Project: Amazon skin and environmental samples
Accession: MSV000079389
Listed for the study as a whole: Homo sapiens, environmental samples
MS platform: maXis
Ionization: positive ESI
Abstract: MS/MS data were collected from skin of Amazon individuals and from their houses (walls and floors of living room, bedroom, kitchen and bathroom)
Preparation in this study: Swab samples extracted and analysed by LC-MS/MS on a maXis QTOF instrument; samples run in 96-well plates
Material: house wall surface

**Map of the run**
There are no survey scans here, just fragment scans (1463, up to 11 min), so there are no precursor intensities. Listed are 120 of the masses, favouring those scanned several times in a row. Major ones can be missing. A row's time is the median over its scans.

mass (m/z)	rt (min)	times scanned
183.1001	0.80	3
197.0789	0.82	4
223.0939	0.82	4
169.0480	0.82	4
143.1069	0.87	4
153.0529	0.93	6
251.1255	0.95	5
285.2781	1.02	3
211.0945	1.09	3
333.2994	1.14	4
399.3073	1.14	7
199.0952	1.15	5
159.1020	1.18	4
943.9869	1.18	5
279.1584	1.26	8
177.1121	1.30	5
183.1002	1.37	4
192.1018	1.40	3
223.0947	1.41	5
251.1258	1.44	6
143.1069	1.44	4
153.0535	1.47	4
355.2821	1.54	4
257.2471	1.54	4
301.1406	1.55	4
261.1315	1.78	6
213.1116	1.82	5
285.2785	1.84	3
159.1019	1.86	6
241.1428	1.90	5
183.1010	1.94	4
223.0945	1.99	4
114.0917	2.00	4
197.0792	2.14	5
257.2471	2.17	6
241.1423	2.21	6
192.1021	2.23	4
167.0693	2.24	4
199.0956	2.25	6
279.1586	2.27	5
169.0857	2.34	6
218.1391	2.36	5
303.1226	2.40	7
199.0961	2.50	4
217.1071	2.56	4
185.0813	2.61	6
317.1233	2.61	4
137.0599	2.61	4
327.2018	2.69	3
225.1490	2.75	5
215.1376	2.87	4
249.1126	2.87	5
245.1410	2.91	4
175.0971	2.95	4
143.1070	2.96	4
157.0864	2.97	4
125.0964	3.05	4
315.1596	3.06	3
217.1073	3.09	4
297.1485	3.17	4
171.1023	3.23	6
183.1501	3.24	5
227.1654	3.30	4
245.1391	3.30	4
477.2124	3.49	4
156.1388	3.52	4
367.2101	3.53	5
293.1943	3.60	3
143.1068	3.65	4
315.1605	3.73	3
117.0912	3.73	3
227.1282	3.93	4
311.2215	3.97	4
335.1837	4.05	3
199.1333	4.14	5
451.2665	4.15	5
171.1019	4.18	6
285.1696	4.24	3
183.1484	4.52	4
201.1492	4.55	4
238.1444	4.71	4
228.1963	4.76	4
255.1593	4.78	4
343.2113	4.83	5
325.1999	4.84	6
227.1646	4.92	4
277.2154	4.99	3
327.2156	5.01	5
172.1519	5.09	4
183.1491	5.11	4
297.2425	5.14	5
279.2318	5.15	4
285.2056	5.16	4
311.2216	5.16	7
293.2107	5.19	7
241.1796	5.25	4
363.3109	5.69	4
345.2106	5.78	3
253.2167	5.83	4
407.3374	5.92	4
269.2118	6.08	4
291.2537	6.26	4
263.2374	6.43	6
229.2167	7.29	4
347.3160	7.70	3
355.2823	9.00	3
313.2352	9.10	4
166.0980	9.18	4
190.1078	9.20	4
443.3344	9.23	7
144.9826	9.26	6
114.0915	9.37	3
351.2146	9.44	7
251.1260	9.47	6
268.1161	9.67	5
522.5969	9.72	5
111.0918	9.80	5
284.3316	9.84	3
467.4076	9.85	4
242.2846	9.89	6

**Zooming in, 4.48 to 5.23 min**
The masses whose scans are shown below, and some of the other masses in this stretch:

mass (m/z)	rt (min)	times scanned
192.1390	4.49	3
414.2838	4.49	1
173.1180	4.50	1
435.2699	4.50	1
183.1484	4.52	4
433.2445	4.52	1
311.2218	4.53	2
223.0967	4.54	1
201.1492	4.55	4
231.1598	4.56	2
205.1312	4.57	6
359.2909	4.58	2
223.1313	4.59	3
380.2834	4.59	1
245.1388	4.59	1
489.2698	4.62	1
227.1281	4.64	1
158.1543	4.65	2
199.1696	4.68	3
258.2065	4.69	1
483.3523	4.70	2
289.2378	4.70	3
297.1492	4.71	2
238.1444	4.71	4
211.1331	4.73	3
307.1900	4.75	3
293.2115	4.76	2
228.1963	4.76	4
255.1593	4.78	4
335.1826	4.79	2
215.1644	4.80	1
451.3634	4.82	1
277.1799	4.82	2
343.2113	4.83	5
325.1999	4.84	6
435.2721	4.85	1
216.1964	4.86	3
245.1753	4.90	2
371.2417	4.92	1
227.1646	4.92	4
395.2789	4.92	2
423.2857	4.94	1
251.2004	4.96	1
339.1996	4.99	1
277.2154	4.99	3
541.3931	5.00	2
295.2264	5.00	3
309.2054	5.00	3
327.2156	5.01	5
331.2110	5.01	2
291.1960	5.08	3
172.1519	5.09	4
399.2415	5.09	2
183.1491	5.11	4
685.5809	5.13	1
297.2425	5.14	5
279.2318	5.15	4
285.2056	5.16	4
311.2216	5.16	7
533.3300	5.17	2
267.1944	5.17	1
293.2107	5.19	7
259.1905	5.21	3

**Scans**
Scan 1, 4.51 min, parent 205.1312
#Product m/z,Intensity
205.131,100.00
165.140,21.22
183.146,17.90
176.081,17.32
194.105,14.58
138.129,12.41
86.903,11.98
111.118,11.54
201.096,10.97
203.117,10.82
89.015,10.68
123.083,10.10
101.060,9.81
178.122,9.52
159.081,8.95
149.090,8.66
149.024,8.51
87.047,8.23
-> Composition C10H18N2NaO+; not identified further. This ion alone may not settle the call.

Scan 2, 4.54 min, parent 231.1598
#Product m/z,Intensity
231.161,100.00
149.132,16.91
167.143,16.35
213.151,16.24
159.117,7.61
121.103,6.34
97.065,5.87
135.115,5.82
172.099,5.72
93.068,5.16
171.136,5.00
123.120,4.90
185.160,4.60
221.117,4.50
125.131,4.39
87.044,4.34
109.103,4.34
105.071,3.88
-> Composition C12H23O4+; not identified further.

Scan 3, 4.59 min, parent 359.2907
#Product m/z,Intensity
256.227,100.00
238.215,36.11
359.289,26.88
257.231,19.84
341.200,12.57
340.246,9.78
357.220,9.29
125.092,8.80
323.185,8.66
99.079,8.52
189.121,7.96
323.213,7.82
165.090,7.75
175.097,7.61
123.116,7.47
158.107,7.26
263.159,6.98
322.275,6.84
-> Fragments with one fitting formula: 123.116 C9H15+. Ranked ion formulas (unconfirmed): C19H39N2O4+, score 0.25.

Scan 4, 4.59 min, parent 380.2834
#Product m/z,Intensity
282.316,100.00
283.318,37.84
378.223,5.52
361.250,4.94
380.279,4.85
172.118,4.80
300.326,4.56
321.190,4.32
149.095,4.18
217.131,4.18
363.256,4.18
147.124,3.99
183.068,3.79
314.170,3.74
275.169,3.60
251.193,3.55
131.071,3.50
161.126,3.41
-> Tentative composition C19H42NO4S+.
Fragment ions: 282.316 C19H40N+ loss of H2O4S; 300.326 C19H42NO+ loss of SO3; 363.256 C19H39O4S+ loss of NH3; 380.279 C19H42NO4S+ (precursor)

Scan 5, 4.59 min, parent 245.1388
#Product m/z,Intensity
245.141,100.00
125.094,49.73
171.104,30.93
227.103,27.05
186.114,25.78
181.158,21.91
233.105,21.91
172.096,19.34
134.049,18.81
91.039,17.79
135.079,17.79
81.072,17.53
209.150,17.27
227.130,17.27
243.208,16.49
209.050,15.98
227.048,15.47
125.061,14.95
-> Fragments with one fitting formula: 125.061 C7H9O2+, 91.039 C3H7O3+.

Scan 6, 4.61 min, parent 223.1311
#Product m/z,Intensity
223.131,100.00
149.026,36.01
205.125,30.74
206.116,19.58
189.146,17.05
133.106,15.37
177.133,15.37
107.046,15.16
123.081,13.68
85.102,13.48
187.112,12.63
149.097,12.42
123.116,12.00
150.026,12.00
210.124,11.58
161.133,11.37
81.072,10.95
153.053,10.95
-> Composition C11H20NaO3+; not identified further. This ion alone may not settle the call.

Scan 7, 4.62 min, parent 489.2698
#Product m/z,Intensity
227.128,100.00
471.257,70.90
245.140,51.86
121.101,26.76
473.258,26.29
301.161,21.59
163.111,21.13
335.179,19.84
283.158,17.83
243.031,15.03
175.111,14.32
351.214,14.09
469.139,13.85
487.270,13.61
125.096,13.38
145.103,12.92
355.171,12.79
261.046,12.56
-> Tentative composition C24H41O10+.
Fragment ions: 121.101 C9H13+; 125.096 C8H13O+; 163.111 C11H15O+; 175.111 C12H15O+; 227.128 C12H19O4+; 245.140 C12H21O5+; 351.214 C20H31O5+; 471.257 C24H39O9+ loss of H2O

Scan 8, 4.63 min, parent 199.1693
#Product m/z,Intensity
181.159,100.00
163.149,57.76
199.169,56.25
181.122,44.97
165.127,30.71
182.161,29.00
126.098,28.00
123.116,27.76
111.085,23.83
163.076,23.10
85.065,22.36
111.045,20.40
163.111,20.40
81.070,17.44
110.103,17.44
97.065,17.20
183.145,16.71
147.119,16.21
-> Composition C12H23O2+; not identified further.

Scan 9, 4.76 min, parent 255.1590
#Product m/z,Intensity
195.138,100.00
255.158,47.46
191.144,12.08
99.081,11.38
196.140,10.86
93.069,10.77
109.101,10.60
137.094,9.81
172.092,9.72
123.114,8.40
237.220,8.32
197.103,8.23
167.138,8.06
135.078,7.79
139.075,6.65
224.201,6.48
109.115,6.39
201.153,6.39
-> Composition C14H23O4+; not identified further.
Fragment ions: 93.069 C7H9+; 99.081 C6H11O+; 109.101 C8H13+; 139.075 C8H11O2+; 191.144 C13H19O+ loss of CH2O2 + H2O; 195.138 C12H19O2+ loss of C2H4O2; 255.158 C14H23O4+ (precursor)

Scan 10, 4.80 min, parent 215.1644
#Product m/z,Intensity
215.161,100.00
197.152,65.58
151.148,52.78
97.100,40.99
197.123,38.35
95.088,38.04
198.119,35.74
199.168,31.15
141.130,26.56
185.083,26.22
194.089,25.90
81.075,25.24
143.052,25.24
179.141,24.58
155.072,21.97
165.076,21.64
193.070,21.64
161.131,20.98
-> Losses from the precursor: CH2O2 + H2O to 151.148. Fragments with one fitting formula: 151.148 C11H19+, 97.100 C7H13+.

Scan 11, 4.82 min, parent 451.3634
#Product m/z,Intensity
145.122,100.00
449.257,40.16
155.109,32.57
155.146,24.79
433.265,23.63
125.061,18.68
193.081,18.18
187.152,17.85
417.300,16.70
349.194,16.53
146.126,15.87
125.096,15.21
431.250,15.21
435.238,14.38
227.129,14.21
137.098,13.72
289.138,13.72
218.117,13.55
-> Tentative composition C24H51O7+. Some main peaks are unassigned, so the spectrum may be mixed.

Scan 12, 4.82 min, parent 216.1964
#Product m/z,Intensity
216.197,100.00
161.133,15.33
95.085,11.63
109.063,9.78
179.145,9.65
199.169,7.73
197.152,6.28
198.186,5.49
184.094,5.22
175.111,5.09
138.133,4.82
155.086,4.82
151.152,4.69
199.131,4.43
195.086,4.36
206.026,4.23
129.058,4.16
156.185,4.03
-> Tentative composition C12H26NO2+.

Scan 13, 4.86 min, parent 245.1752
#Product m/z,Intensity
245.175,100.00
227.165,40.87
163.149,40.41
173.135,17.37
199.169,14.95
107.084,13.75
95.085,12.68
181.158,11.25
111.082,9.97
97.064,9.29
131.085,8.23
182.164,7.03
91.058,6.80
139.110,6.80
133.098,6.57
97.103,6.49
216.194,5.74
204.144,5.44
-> Composition C13H25O4+; not identified further. A better scan would help confirm this.

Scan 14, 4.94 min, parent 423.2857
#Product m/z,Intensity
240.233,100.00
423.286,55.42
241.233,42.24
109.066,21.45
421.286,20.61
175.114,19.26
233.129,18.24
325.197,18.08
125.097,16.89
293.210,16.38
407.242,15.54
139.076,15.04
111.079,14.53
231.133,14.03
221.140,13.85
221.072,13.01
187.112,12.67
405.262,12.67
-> Fragments with one fitting formula: 125.097 C8H13O+.

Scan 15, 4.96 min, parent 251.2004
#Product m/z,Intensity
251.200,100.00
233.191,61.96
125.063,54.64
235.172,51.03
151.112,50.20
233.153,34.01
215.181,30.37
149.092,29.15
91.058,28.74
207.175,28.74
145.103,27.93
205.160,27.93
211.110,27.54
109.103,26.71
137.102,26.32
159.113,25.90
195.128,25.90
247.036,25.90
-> Composition C16H27O2+; not identified further. Some main peaks are unassigned, so the spectrum may be mixed.

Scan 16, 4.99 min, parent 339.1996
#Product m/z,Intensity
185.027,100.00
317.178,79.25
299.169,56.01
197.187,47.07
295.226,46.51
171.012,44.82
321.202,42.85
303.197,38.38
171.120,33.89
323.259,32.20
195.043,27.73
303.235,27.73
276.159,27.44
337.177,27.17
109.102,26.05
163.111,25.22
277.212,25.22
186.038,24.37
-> Fragments with one fitting formula: 109.102 C8H13+.

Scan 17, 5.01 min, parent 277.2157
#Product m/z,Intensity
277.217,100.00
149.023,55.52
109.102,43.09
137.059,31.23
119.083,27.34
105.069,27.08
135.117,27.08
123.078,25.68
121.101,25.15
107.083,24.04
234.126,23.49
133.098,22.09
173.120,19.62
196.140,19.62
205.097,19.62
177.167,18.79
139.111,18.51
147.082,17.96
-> Tentative composition C18H29O2+. Some main peaks are unassigned, so the spectrum may be mixed.

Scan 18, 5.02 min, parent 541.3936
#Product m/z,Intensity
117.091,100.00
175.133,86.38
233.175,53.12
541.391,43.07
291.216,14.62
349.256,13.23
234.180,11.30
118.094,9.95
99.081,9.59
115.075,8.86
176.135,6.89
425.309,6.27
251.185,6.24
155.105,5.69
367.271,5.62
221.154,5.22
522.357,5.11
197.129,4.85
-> Likely PPG (9), CC(O)COC(C)COC(C)COC(C)COC(C)COC(C)COC(C)COC(C)COC(C)CO (C27H56O10, [M+H]+).
Fragment ions: 99.081 C6H11O+; 115.075 C6H11O2+; 117.091 C6H13O2+; 175.133 C9H19O3+; 221.154 C14H21O2+; 233.175 C12H25O4+; 251.185 C12H27O5+; 291.216 C15H31O5+; 367.271 C18H39O7+; 425.309 C21H45O8+; 541.391 C27H57O10+ (precursor)
Chance of each structure for C27H56O10 [M+H]+: PPG (9), CC(O)COC(C)COC(C)COC(C)COC(C)COC(C)COC(C)COC(C)COC(C)CO (0.80); other (0.20)

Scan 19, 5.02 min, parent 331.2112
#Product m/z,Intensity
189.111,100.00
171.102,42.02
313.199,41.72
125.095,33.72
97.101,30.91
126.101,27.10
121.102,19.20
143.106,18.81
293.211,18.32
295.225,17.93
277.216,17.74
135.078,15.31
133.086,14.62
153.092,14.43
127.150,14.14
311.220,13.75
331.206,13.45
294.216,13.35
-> Composition C17H31O6+; not identified further.
Fragment ions: 97.101 C7H13+; 121.102 C9H13+; 133.086 C6H13O3+; 143.106 C8H15O2+; 153.092 C9H13O2+; 171.102 C9H15O3+; 189.111 C9H17O4+; 313.199 C17H29O5+ loss of H2O

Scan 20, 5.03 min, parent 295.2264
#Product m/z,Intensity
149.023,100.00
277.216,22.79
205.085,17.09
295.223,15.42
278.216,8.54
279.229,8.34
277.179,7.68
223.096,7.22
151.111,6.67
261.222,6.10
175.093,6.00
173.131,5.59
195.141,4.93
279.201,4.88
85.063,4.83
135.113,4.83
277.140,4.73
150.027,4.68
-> Ion C18H31O3+, likely [M+H]+ of C18H30O3; structure open.

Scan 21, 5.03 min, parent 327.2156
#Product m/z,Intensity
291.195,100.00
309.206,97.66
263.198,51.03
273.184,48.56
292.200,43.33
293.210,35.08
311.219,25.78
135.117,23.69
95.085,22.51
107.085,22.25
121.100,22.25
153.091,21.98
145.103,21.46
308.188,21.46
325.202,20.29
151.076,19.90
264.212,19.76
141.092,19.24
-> Tentative composition C18H31O5+. A better scan would help confirm this.

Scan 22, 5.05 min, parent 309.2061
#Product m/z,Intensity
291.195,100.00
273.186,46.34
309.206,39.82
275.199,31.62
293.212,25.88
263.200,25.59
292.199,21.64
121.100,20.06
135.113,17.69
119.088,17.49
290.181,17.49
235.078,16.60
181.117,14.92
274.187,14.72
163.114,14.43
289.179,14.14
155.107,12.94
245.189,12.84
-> Composition C18H29O4+; not identified further.

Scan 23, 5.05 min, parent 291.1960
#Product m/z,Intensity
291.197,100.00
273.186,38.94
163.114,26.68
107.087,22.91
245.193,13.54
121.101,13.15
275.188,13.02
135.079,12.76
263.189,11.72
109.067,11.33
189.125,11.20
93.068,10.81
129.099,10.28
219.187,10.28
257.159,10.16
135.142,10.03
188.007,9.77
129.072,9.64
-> Composition C18H27O3+; not identified further.

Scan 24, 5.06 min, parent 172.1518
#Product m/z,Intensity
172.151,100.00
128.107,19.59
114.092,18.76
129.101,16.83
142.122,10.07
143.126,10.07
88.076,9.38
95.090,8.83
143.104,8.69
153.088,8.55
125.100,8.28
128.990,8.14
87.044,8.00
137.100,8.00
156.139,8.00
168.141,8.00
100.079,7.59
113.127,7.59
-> No annotation.

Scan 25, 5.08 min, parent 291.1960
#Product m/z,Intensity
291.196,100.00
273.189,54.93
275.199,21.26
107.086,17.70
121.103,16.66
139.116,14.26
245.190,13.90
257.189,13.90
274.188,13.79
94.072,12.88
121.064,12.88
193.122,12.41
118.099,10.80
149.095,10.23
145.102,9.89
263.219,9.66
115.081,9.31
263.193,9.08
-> Composition C18H27O3+; not identified further.

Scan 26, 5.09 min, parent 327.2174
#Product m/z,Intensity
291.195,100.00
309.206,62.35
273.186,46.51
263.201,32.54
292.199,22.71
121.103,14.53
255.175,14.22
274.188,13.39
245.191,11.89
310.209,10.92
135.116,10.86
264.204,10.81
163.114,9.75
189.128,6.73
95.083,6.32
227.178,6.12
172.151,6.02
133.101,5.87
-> Ion C18H31O5+, likely [M+H]+ of C18H30O5; structure open.
Fragment ions: 133.101 C10H13+; 135.116 C10H15+; 227.178 C17H23+; 245.191 C17H25O+; 255.175 C18H23O+; 263.201 C17H27O2+ loss of CH2O2 + H2O; 273.186 C18H25O2+ loss of 3 H2O; 291.195 C18H27O3+ loss of 2 H2O; 309.206 C18H29O4+ loss of H2O

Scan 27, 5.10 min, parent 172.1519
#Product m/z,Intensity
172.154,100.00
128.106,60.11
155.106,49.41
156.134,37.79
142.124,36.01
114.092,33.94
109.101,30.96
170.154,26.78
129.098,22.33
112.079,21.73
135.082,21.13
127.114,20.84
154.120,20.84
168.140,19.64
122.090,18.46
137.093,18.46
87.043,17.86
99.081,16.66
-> Unassigned.

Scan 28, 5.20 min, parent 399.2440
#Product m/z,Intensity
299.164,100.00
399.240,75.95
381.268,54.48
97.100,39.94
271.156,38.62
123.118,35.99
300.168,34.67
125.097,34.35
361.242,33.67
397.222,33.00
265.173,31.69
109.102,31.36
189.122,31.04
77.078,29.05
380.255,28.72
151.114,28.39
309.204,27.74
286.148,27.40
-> Fragments with one fitting formula: 125.097 C8H13O+, 109.102 C8H13+, 97.100 C7H13+.

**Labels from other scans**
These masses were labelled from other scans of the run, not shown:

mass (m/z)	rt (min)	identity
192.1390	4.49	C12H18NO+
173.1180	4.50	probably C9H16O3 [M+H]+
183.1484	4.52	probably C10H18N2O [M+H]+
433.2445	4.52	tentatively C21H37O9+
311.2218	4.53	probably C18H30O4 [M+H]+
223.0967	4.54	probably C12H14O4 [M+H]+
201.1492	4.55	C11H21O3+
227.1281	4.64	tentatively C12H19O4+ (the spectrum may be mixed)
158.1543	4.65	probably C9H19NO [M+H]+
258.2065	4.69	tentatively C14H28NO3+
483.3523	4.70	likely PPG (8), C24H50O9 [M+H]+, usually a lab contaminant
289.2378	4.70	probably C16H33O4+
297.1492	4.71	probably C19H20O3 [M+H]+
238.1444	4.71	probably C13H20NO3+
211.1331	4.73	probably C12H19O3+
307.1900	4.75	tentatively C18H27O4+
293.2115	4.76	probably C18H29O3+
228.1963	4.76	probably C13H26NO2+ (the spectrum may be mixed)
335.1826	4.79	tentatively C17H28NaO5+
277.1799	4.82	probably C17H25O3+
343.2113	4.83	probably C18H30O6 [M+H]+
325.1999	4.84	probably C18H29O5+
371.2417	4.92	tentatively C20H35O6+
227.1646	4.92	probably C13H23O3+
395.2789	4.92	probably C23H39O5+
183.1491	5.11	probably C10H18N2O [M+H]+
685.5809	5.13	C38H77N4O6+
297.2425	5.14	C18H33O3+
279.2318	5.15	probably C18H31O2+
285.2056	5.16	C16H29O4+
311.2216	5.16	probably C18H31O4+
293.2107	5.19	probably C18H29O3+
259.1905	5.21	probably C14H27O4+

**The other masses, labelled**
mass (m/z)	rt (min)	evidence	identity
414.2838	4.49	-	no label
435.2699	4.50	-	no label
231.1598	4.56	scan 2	probably C12H23O4+
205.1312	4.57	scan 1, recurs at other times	probably C10H18N2NaO+ (perhaps background, or a peak's tail)
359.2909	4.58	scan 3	no label
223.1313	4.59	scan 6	probably C11H20NaO3+
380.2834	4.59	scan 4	tentatively C19H42NO4S+
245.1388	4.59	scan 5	no label
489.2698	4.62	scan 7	tentatively C24H41O10+
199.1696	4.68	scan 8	probably C12H23O2+
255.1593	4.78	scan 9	C14H23O4+
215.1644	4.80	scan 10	no label
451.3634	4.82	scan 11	tentatively C24H51O7+ (the spectrum may be mixed)
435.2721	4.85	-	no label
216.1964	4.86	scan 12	tentatively C12H26NO2+
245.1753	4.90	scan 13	probably C13H25O4+
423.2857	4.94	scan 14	no label
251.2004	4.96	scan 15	probably C16H27O2+ (the spectrum may be mixed)
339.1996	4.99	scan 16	no label
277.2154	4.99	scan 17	tentatively C18H29O2+ (the spectrum may be mixed)
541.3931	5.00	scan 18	likely PPG (9), C27H56O10 [M+H]+, usually a lab contaminant
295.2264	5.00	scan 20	probably C18H30O3 [M+H]+
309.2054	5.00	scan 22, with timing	probably [M+H-H2O]+ of the molecule that gives 327.2156 (C18H30O5)
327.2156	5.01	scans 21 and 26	probably C18H30O5 [M+H]+
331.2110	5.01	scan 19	C17H31O6+
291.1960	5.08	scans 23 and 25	probably C18H27O3+
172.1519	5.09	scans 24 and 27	no label
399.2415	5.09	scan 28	no label
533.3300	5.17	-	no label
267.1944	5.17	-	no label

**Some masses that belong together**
- At 5.01 min, 2 masses probably come from one molecule, C18H30O5: 327.2156 [M+H]+ and 309.2054 [M+H-H2O]+.